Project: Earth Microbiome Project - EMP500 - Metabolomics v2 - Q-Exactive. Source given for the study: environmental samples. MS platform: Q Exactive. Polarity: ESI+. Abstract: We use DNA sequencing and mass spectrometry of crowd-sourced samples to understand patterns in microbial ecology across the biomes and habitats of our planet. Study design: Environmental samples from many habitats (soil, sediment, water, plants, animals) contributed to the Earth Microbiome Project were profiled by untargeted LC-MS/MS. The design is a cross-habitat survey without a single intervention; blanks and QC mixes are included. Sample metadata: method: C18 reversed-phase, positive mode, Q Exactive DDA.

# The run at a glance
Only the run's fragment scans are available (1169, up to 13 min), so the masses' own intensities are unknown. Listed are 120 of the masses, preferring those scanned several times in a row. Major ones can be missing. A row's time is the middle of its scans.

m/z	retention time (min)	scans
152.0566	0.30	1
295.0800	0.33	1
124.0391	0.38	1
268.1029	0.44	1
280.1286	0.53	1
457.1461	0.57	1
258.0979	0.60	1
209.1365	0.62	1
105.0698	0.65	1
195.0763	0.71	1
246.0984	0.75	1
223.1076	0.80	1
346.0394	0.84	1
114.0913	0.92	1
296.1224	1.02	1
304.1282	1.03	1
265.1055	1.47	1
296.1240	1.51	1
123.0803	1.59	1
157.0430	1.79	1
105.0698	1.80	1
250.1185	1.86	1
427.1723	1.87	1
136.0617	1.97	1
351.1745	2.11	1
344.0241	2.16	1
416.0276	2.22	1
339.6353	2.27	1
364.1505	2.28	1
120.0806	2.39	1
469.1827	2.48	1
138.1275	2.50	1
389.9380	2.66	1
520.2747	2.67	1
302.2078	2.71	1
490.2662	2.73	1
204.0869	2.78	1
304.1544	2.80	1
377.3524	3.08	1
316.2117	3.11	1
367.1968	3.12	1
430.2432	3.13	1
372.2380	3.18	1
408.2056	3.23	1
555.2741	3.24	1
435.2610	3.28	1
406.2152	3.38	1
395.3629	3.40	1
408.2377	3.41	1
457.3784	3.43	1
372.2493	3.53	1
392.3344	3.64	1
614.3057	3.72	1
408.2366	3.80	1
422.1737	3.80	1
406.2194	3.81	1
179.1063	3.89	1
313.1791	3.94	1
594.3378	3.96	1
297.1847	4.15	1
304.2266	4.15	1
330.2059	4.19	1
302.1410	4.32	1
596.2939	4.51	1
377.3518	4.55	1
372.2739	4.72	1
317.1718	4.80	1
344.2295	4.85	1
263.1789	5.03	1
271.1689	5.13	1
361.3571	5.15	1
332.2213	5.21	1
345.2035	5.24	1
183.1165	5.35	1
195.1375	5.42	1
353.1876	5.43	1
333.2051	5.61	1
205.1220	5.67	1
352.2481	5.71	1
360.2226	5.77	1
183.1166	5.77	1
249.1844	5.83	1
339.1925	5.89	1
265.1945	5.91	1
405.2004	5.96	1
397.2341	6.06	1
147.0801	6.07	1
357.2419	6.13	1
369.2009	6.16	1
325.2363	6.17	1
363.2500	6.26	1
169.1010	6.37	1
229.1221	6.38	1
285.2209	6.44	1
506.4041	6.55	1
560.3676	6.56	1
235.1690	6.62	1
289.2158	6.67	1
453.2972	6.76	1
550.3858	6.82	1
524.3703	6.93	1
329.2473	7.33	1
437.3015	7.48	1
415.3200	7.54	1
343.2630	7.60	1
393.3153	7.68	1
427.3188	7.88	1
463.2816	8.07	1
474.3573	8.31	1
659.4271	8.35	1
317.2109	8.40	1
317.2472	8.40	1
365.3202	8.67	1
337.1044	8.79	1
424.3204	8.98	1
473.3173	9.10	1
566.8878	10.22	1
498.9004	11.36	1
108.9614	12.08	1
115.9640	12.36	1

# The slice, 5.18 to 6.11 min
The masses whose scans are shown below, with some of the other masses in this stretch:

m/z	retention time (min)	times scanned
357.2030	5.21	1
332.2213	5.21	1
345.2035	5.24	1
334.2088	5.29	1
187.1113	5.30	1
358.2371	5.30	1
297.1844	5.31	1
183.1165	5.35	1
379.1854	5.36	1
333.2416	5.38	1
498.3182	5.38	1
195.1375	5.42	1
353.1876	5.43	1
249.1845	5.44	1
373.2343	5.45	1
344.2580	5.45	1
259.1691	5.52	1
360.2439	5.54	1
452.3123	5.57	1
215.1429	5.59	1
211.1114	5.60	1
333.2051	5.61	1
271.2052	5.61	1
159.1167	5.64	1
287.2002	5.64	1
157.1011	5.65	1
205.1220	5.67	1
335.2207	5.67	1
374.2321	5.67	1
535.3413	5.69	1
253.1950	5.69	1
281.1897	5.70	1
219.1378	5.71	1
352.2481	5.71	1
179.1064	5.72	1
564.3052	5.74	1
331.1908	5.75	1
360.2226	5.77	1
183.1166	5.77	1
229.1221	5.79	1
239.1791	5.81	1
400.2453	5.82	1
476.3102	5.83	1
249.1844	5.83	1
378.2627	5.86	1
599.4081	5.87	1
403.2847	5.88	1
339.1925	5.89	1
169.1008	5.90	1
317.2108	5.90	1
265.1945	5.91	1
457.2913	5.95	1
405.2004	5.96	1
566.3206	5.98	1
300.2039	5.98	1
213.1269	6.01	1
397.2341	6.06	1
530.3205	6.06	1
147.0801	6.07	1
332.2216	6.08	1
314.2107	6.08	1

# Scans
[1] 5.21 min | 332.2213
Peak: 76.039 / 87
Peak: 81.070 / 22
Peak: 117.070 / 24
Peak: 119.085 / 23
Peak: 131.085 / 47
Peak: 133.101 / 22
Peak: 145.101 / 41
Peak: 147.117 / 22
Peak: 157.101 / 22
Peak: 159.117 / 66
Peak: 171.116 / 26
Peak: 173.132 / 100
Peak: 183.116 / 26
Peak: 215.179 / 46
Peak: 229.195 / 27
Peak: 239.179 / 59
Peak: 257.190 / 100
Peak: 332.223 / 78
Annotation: The ion is C20H30NO3+. Confidence 1.00. Class: Carboxylic acids and derivatives.
Peak assignments: m/z 76.039 C2H6NO2+; m/z 81.070 C6H9+; m/z 117.070 C9H9+; m/z 119.085 C9H11+; m/z 131.085 C10H11+; m/z 133.101 C10H13+; m/z 145.101 C11H13+; m/z 147.117 C11H15+; m/z 157.101 C12H13+; m/z 159.117 C12H15+; m/z 171.116 C13H15+; m/z 173.132 C13H17+; m/z 183.116 C14H15+; m/z 215.179 C16H23+; m/z 229.195 C17H25+; m/z 239.179 C18H23+ loss of C2H7NO3; m/z 257.190 C18H25O+ loss of C2H5NO2; m/z 332.223 precursor

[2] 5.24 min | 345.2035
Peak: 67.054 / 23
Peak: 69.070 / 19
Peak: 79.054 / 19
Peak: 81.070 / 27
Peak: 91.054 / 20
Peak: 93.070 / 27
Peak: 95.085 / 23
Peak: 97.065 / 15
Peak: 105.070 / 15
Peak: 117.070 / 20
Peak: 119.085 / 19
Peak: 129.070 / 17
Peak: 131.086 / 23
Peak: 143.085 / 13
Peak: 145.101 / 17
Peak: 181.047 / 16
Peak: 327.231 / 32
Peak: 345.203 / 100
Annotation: Ion formula probably C19H30NaO4+. This ion alone may not settle the call. Confidence 0.72.
Peak assignments: m/z 67.054 C5H7+; m/z 69.070 C5H9+; m/z 79.054 C6H7+; m/z 81.070 C6H9+; m/z 91.054 C7H7+; m/z 93.070 C7H9+; m/z 95.085 C7H11+; m/z 97.065 C6H9O+; m/z 105.070 C8H9+; m/z 117.070 C9H9+; m/z 119.085 C9H11+; m/z 129.070 C10H9+; m/z 131.086 C10H11+; m/z 143.085 C11H11+; m/z 145.101 C11H13+; m/z 181.047 C7H10NaO4+; m/z 345.203 precursor

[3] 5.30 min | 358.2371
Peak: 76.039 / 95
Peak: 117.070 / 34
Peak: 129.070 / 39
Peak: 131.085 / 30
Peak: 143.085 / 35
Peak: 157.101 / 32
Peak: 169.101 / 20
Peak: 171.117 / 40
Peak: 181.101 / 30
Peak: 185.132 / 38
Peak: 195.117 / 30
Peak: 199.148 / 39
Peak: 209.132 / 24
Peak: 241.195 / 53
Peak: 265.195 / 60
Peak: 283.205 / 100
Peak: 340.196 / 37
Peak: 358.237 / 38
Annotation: Ion formula probably C22H32NO3+. Confidence 0.70. Class: Carboxylic acids and derivatives.
Peak assignments: m/z 76.039 C2H6NO2+; m/z 117.070 C9H9+; m/z 129.070 C10H9+; m/z 131.085 C10H11+; m/z 143.085 C11H11+; m/z 157.101 C12H13+; m/z 169.101 C13H13+; m/z 171.117 C13H15+; m/z 181.101 C14H13+; m/z 185.132 C14H17+; m/z 195.117 C15H15+; m/z 199.148 C15H19+; m/z 209.132 C16H17+; m/z 241.195 C18H25+; m/z 265.195 C20H25+ loss of C2H7NO3; m/z 283.205 C20H27O+ loss of C2H5NO2; m/z 358.237 precursor

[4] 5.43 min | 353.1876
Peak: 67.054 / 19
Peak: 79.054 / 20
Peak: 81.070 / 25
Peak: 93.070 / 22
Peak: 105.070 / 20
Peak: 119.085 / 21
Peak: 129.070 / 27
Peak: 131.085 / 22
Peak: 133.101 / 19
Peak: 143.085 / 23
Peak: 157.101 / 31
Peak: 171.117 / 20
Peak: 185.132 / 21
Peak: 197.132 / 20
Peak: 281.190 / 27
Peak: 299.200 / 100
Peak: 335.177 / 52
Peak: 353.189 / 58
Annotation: Level 4: C20H30ClO3+.
Peak assignments: m/z 67.054 C5H7+; m/z 79.054 C6H7+; m/z 81.070 C6H9+; m/z 93.070 C7H9+; m/z 105.070 C8H9+; m/z 119.085 C9H11+; m/z 129.070 C10H9+; m/z 131.085 C10H11+; m/z 133.101 C10H13+; m/z 143.085 C11H11+; m/z 157.101 C12H13+; m/z 171.117 C13H15+; m/z 185.132 C14H17+; m/z 281.190 C20H25O+; m/z 299.200 C20H27O2+; m/z 335.177 C20H28ClO2+ loss of H2O; m/z 353.189 precursor

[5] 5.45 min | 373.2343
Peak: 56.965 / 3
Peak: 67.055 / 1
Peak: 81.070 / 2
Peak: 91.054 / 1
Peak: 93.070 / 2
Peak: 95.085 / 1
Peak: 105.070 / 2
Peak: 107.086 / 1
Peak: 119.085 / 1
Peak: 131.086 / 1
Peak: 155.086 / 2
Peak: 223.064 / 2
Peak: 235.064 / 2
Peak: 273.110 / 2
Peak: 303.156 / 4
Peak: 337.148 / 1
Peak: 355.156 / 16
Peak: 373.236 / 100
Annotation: Ion formula probably C21H34NaO4+.

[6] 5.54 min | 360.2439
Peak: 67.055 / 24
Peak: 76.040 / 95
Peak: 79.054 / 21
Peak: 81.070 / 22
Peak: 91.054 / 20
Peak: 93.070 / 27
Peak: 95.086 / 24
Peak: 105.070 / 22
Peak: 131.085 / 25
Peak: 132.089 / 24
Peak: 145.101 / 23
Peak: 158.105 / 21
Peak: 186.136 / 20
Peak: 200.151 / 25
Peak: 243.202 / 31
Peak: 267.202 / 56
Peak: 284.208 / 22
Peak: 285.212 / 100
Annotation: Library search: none. Formula: undetermined. Mass differences fit C2H5NO2 to 285.212. Fragments with one fitting formula: 145.101 C11H13+, 131.085 C10H11+, 105.070 C8H9+, 95.086 C7H11+, 93.070 C7H9+, 91.054 C7H7+, 81.070 C6H9+, 79.054 C6H7+, 76.040 C2H6NO2+, 67.055 C5H7+. Often a marker: 91.054 (benzyl or tropylium); isomers are possible.

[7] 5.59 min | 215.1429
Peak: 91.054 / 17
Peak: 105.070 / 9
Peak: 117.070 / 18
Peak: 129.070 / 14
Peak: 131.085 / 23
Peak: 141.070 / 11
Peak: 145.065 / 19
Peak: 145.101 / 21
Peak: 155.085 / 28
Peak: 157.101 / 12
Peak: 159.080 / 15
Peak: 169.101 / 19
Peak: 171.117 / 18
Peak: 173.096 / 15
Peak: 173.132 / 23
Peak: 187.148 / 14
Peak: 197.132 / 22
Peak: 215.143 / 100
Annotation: The ion is C15H19O+. Confidence 1.00.
Peak assignments: m/z 91.054 C7H7+; m/z 105.070 C8H9+; m/z 117.070 C9H9+ loss of C6H10O; m/z 129.070 C10H9+ loss of C5H10O; m/z 131.085 C10H11+ loss of C5H8O; m/z 141.070 C11H9+ loss of C4H10O; m/z 145.065 C10H9O+ loss of C5H10; m/z 145.101 C11H13+ loss of C4H6O; m/z 155.085 C12H11+ loss of C3H8O; m/z 157.101 C12H13+ loss of C3H6O; m/z 159.080 C11H11O+ loss of C4H8; m/z 169.101 C13H13+ loss of C2H6O; m/z 171.117 C13H15+ loss of C2H4O; m/z 173.096 C12H13O+ loss of C3H6; m/z 173.132 C13H17+ loss of C2H2O; m/z 187.148 C14H19+ loss of CO; m/z 197.132 C15H17+ loss of H2O; m/z 215.143 precursor

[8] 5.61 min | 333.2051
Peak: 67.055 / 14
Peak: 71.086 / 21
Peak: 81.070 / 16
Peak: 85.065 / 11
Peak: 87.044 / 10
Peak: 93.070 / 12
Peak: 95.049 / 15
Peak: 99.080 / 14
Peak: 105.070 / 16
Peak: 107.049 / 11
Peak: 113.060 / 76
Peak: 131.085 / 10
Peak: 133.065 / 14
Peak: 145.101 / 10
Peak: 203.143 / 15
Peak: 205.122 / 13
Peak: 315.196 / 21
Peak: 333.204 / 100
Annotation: Ion formula probably C20H29O4+. Confidence 0.84.
Peak assignments: m/z 67.055 C5H7+; m/z 71.086 C5H11+; m/z 81.070 C6H9+; m/z 85.065 C5H9O+; m/z 87.044 C4H7O2+; m/z 93.070 C7H9+; m/z 95.049 C6H7O+; m/z 99.080 C6H11O+; m/z 105.070 C8H9+; m/z 107.049 C7H7O+; m/z 113.060 C6H9O2+; m/z 131.085 C10H11+; m/z 133.065 C9H9O+; m/z 145.101 C11H13+; m/z 203.143 C14H19O+; m/z 205.122 C13H17O2+; m/z 315.196 C20H27O3+ loss of H2O; m/z 333.204 precursor

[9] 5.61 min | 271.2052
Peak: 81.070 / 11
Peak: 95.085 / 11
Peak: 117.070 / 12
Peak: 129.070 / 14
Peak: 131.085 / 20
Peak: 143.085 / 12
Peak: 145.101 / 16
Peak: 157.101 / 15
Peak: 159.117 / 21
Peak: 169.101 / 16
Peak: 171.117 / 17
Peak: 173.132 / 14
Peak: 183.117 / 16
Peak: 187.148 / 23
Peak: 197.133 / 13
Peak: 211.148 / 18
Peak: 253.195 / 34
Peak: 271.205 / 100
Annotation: The ion is C19H27O+. Confidence 1.00. Class: Steroids and steroid derivatives.
Peak assignments: m/z 81.070 C6H9+; m/z 95.085 C7H11+; m/z 117.070 C9H9+; m/z 129.070 C10H9+; m/z 131.085 C10H11+; m/z 143.085 C11H11+; m/z 145.101 C11H13+; m/z 157.101 C12H13+; m/z 159.117 C12H15+; m/z 169.101 C13H13+; m/z 171.117 C13H15+; m/z 173.132 C13H17+ loss of C6H10O; m/z 183.117 C14H15+ loss of C5H12O; m/z 187.148 C14H19+ loss of C5H8O; m/z 197.133 C15H17+ loss of C4H10O; m/z 211.148 C16H19+ loss of C3H8O; m/z 253.195 C19H25+ loss of H2O; m/z 271.205 precursor

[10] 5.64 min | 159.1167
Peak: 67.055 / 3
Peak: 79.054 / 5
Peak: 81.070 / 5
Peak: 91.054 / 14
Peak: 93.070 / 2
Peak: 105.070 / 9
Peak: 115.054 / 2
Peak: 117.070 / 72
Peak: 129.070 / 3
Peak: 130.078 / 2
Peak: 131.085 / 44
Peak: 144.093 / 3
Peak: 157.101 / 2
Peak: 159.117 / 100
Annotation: The ion is C12H15+. Confidence 1.00.
Peak assignments: m/z 67.055 C5H7+ loss of C7H8; m/z 79.054 C6H7+ loss of C6H8; m/z 81.070 C6H9+ loss of C6H6; m/z 91.054 C7H7+ loss of C5H8; m/z 105.070 C8H9+ loss of C4H6; m/z 117.070 C9H9+ loss of C3H6; m/z 131.085 C10H11+ loss of C2H4; m/z 159.117 precursor

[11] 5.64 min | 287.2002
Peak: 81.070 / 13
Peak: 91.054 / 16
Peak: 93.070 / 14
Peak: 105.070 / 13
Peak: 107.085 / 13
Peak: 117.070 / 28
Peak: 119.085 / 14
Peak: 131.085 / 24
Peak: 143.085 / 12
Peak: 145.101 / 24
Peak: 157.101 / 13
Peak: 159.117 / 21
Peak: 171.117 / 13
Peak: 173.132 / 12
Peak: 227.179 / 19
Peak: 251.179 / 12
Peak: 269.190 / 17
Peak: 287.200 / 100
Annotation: The ion is C19H27O2+. Confidence 0.99.
Peak assignments: m/z 81.070 C6H9+; m/z 91.054 C7H7+; m/z 93.070 C7H9+; m/z 105.070 C8H9+; m/z 107.085 C8H11+; m/z 117.070 C9H9+; m/z 119.085 C9H11+; m/z 131.085 C10H11+; m/z 143.085 C11H11+; m/z 145.101 C11H13+; m/z 157.101 C12H13+; m/z 159.117 C12H15+; m/z 171.117 C13H15+; m/z 173.132 C13H17+; m/z 227.179 C17H23+ loss of C2H4O2; m/z 251.179 C19H23+ loss of 2 H2O; m/z 269.190 C19H25O+ loss of H2O; m/z 287.200 precursor

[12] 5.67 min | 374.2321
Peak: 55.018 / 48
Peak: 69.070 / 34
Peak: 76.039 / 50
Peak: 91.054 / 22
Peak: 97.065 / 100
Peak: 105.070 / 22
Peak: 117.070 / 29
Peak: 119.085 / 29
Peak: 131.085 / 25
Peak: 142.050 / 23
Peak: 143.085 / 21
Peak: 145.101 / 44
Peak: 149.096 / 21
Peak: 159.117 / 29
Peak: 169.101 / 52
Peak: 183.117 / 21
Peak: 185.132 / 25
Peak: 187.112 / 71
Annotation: The ion is C22H32NO4+. Confidence 0.92.
Peak assignments: m/z 55.018 C3H3O+; m/z 69.070 C5H9+; m/z 76.039 C2H6NO2+; m/z 91.054 C7H7+; m/z 97.065 C6H9O+; m/z 105.070 C8H9+; m/z 117.070 C9H9+; m/z 119.085 C9H11+; m/z 131.085 C10H11+; m/z 142.050 C6H8NO3+; m/z 143.085 C11H11+; m/z 145.101 C11H13+; m/z 149.096 C10H13O+; m/z 159.117 C12H15+; m/z 169.101 C13H13+; m/z 183.117 C14H15+; m/z 185.132 C14H17+; m/z 187.112 C13H15O+

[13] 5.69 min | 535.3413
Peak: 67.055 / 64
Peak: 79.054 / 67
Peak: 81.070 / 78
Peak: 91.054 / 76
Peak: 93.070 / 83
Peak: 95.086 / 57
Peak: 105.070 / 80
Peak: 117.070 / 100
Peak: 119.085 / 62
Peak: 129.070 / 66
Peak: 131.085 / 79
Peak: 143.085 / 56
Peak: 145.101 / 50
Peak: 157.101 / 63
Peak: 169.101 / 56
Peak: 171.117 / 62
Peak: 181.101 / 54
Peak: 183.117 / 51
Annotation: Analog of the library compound (C#CCOC(=O)C1(C)CCC2(C)CCC3(C)C(=C2C1)CC(=O)C1C2(C)CCC(OC(C)=O)C(C)(C)C2CCC13C); mass difference -16.0313, -CH4. Likely C34H46O5, observed as [M+H]+. The formula is firmer than the structure.
Peak assignments: m/z 79.054 C6H7+; m/z 81.070 C6H9+; m/z 91.054 C7H7+; m/z 93.070 C7H9+; m/z 95.086 C7H11+; m/z 105.070 C8H9+; m/z 117.070 C9H9+; m/z 119.085 C9H11+; m/z 129.070 C10H9+; m/z 131.085 C10H11+; m/z 143.085 C11H11+; m/z 145.101 C11H13+; m/z 157.101 C12H13+; m/z 169.101 C13H13+; m/z 171.117 C13H15+; m/z 181.101 C14H13+; m/z 183.117 C14H15+

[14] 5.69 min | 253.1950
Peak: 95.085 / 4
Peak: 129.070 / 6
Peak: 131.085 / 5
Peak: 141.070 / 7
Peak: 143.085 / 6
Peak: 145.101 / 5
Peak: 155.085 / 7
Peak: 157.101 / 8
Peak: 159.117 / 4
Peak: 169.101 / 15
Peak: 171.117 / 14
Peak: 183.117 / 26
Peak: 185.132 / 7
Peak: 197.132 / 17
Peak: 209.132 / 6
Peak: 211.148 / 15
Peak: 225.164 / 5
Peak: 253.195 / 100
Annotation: The ion is C19H25+. Confidence 1.00.
Peak assignments: m/z 95.085 C7H11+; m/z 129.070 C10H9+; m/z 131.085 C10H11+; m/z 141.070 C11H9+; m/z 143.085 C11H11+; m/z 145.101 C11H13+; m/z 155.085 C12H11+ loss of C7H14; m/z 157.101 C12H13+ loss of C7H12; m/z 159.117 C12H15+ loss of C7H10; m/z 169.101 C13H13+ loss of C6H12; m/z 171.117 C13H15+ loss of C6H10; m/z 183.117 C14H15+ loss of C5H10; m/z 185.132 C14H17+ loss of C5H8; m/z 197.132 C15H17+ loss of C4H8; m/z 209.132 C16H17+ loss of C3H8; m/z 211.148 C16H19+ loss of C3H6; m/z 225.164 C17H21+ loss of C2H4; m/z 253.195 precursor

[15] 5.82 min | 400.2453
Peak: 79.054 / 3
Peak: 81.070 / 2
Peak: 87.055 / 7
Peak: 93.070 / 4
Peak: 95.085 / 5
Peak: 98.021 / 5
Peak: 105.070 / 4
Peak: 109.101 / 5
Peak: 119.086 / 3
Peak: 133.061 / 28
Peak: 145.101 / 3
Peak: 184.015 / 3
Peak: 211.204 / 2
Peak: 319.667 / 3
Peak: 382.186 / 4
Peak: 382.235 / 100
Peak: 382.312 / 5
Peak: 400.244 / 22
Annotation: Ion formula probably C22H35NNaO4+. Confidence 0.65.
Peak assignments: m/z 93.070 C7H9+; m/z 95.085 C7H11+; m/z 98.021 C2H5NNaO2+; m/z 109.101 C8H13+; m/z 382.235 C22H33NNaO3+ loss of H2O; m/z 400.244 precursor

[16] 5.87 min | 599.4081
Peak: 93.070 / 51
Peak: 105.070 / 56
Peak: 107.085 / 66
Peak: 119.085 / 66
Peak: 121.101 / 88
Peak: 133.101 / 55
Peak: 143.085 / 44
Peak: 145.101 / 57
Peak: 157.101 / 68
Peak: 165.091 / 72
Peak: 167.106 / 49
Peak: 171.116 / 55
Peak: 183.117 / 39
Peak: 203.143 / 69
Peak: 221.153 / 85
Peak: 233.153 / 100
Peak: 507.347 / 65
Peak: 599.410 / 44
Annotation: Ion formula probably C40H55O4+. Confidence 0.79.
Peak assignments: m/z 93.070 C7H9+; m/z 105.070 C8H9+; m/z 107.085 C8H11+; m/z 119.085 C9H11+; m/z 121.101 C9H13+; m/z 133.101 C10H13+; m/z 143.085 C11H11+; m/z 145.101 C11H13+; m/z 157.101 C12H13+; m/z 165.091 C10H13O2+; m/z 167.106 C10H15O2+; m/z 171.116 C13H15+; m/z 183.117 C14H15+; m/z 203.143 C14H19O+; m/z 221.153 C14H21O2+; m/z 233.153 C15H21O2+; m/z 507.347 C33H47O4+ loss of C7H8; m/z 599.410 precursor

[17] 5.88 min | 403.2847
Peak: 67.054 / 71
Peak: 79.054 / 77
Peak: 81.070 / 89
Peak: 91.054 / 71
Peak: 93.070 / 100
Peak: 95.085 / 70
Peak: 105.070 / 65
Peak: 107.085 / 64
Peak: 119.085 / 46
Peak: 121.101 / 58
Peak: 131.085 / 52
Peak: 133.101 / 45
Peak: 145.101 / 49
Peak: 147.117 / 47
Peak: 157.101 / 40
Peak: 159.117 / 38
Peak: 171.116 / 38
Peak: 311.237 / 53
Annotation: The ion is C25H39O4+. Confidence 1.00.
Peak assignments: m/z 67.054 C5H7+; m/z 79.054 C6H7+; m/z 81.070 C6H9+; m/z 91.054 C7H7+; m/z 93.070 C7H9+; m/z 95.085 C7H11+; m/z 105.070 C8H9+; m/z 107.085 C8H11+; m/z 119.085 C9H11+; m/z 121.101 C9H13+; m/z 131.085 C10H11+; m/z 133.101 C10H13+; m/z 145.101 C11H13+; m/z 147.117 C11H15+; m/z 157.101 C12H13+; m/z 159.117 C12H15+; m/z 171.116 C13H15+; m/z 311.237 C22H31O+ loss of C3H8O3

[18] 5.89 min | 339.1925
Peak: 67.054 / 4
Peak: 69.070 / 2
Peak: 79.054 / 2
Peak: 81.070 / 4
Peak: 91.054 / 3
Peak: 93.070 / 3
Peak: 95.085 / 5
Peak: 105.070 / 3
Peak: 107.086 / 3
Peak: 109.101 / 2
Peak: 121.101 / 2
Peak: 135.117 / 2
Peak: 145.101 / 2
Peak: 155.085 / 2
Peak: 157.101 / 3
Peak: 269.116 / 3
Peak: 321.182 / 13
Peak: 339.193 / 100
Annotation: C20H28NaO3+; most likely C20H28O3 as [M+Na]+. No structure assigned. Confidence 0.90.
Peak assignments: m/z 67.054 C5H7+; m/z 69.070 C5H9+; m/z 79.054 C6H7+; m/z 81.070 C6H9+; m/z 91.054 C7H7+; m/z 93.070 C7H9+; m/z 95.085 C7H11+; m/z 105.070 C8H9+; m/z 107.086 C8H11+; m/z 109.101 C8H13+; m/z 121.101 C9H13+; m/z 135.117 C10H15+; m/z 145.101 C11H13+; m/z 155.085 C12H11+; m/z 157.101 C12H13+; m/z 321.182 C20H26NaO2+ loss of H2O; m/z 339.193 precursor

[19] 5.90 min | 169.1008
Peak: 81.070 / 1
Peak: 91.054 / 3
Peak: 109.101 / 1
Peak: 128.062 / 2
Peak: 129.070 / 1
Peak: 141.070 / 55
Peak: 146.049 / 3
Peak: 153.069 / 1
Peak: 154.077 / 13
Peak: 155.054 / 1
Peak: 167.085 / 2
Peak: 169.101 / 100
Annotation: The ion is C13H13+. Confidence 1.00.
Peak assignments: m/z 91.054 C7H7+ loss of C6H6; m/z 141.070 C11H9+ loss of C2H4; m/z 154.077 C12H10+•; m/z 169.101 precursor

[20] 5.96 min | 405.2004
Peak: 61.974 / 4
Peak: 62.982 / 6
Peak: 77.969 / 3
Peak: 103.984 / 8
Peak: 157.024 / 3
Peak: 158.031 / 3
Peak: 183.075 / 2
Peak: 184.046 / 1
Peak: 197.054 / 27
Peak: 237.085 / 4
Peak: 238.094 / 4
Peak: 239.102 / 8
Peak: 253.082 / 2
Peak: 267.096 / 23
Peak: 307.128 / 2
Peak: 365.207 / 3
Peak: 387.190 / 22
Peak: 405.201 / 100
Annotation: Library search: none. Formula: undetermined. Mass differences fit H2O to 387.190.

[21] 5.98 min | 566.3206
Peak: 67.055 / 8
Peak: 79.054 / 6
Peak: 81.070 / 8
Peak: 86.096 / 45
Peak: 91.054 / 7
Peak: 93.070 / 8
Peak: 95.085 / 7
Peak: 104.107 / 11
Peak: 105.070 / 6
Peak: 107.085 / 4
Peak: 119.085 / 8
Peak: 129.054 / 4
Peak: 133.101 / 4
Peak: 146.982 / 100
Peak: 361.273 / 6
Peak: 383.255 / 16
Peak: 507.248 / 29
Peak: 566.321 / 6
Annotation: C28H50NNaO7P+; most likely C28H50NO7P as [M+Na]+. No structure assigned. Confidence 0.98. Class: Glycerophospholipids.
Peak assignments: m/z 67.055 C5H7+; m/z 79.054 C6H7+; m/z 81.070 C6H9+; m/z 86.096 C5H12N+; m/z 91.054 C7H7+; m/z 93.070 C7H9+; m/z 95.085 C7H11+; m/z 104.107 C5H14NO+; m/z 105.070 C8H9+; m/z 107.085 C8H11+; m/z 119.085 C9H11+; m/z 129.054 C6H9O3+; m/z 146.982 C2H5NaO4P+; m/z 361.273 C23H37O3+; m/z 507.248 C25H41NaO7P+ loss of C3H9N; m/z 566.321 precursor

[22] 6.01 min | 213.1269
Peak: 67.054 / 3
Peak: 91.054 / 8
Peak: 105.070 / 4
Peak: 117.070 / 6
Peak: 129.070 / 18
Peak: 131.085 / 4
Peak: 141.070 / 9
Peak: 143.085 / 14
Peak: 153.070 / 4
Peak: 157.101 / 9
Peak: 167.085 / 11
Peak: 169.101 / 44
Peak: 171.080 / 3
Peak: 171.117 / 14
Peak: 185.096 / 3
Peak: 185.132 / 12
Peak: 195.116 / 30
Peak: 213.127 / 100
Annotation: The ion is C15H17O+. Confidence 1.00.
Peak assignments: m/z 67.054 C5H7+; m/z 91.054 C7H7+; m/z 105.070 C8H9+; m/z 117.070 C9H9+ loss of C6H8O; m/z 129.070 C10H9+ loss of C5H8O; m/z 131.085 C10H11+ loss of C5H6O; m/z 141.070 C11H9+ loss of C4H8O; m/z 143.085 C11H11+ loss of C4H6O; m/z 153.070 C12H9+ loss of C3H8O; m/z 157.101 C12H13+ loss of C3H4O; m/z 167.085 C13H11+ loss of C2H6O; m/z 169.101 C13H13+ loss of C2H4O; m/z 171.080 C12H11O+ loss of C3H6; m/z 171.117 C13H15+ loss of C2H2O; m/z 185.096 C13H13O+ loss of C2H4; m/z 185.132 C14H17+ loss of CO; m/z 195.116 C15H15+ loss of H2O; m/z 213.127 precursor

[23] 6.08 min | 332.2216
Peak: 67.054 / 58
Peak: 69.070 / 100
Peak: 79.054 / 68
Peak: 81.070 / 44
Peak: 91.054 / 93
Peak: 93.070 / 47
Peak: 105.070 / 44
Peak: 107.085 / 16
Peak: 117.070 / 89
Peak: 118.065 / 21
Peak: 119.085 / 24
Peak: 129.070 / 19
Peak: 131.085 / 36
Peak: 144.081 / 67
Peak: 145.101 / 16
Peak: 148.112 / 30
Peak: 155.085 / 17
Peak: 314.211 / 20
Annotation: The ion is C20H30NO3+. Confidence 1.00.
Peak assignments: m/z 67.054 C5H7+; m/z 69.070 C5H9+; m/z 79.054 C6H7+; m/z 81.070 C6H9+; m/z 91.054 C7H7+; m/z 93.070 C7H9+; m/z 105.070 C8H9+; m/z 107.085 C8H11+; m/z 117.070 C9H9+; m/z 118.065 C8H8N+; m/z 119.085 C9H11+; m/z 129.070 C10H9+; m/z 131.085 C10H11+; m/z 144.081 C10H10N+; m/z 145.101 C11H13+; m/z 148.112 C10H14N+; m/z 155.085 C12H11+; m/z 314.211 C20H28NO2+ loss of H2O

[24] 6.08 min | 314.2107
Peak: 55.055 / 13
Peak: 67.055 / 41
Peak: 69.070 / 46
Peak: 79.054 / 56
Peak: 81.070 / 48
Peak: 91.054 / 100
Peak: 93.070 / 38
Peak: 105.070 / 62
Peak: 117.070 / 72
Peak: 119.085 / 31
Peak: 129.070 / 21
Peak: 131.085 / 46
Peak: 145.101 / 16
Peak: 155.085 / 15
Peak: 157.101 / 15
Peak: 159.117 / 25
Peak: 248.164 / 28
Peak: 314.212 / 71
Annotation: Ion formula probably C20H28NO2+. Confidence 0.70.
Peak assignments: m/z 55.055 C4H7+; m/z 67.055 C5H7+; m/z 69.070 C5H9+; m/z 79.054 C6H7+; m/z 81.070 C6H9+; m/z 91.054 C7H7+; m/z 93.070 C7H9+; m/z 105.070 C8H9+; m/z 117.070 C9H9+; m/z 119.085 C9H11+; m/z 129.070 C10H9+; m/z 131.085 C10H11+; m/z 145.101 C11H13+; m/z 155.085 C12H11+; m/z 157.101 C12H13+; m/z 159.117 C12H15+; m/z 248.164 C15H22NO2+ loss of C5H6; m/z 314.212 precursor

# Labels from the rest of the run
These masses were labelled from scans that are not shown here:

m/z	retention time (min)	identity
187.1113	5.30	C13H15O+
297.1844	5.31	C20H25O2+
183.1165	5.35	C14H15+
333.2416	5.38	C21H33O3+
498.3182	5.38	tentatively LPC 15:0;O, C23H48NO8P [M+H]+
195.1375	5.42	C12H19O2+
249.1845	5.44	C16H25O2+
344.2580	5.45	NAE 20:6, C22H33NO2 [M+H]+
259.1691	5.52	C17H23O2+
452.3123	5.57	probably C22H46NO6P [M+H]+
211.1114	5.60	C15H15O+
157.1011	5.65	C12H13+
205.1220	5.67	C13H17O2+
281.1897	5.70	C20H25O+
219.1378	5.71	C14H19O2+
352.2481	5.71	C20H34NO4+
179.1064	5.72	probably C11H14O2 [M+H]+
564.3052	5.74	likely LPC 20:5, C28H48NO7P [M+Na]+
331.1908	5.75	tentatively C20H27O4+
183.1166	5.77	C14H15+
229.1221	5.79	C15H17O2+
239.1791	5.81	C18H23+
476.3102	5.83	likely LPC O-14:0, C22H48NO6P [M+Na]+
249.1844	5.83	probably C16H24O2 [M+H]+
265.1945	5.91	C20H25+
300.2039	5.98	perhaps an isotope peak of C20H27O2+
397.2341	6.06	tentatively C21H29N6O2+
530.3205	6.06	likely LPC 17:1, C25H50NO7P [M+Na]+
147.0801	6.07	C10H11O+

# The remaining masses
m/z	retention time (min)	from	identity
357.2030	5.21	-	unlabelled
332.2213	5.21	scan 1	C20H30NO3+
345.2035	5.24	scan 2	tentatively C19H30NaO4+
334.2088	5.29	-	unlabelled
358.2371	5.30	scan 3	tentatively C22H32NO3+
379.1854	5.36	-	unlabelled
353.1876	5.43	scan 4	C20H30ClO3+
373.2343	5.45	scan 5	tentatively C21H34NaO4+
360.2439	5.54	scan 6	unlabelled
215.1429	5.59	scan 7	C15H19O+
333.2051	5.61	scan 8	tentatively C20H29O4+
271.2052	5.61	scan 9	C19H27O+
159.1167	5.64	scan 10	C12H15+
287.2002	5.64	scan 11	C19H27O2+
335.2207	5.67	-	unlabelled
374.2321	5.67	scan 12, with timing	probably [2M+NH4]+ of the molecule that gives 179.1064 (C11H14O2)
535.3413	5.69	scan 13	probably C34H46O5 [M+H]+
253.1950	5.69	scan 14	C19H25+
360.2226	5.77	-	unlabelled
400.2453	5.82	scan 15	tentatively C22H35NNaO4+
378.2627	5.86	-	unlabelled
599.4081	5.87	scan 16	tentatively C40H55O4+
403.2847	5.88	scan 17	C25H39O4+
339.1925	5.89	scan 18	probably C20H28O3 [M+Na]+
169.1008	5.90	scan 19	C13H13+
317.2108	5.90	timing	probably [M+H]+ of the molecule that gives 339.1925 (C20H28O3)
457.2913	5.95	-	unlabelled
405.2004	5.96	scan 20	unlabelled
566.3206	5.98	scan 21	probably C28H50NO7P [M+Na]+
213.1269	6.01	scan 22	C15H17O+
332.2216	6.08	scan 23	C20H30NO3+
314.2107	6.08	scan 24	tentatively C20H28NO2+

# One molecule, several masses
- At 5.72 min, 2 masses probably come from one molecule, C11H14O2: 179.1064 [M+H]+ and 374.2321 [2M+NH4]+.
- At 5.89 min, 2 masses probably come from one molecule, C20H28O3: 339.1925 [M+Na]+ and 317.2108 [M+H]+.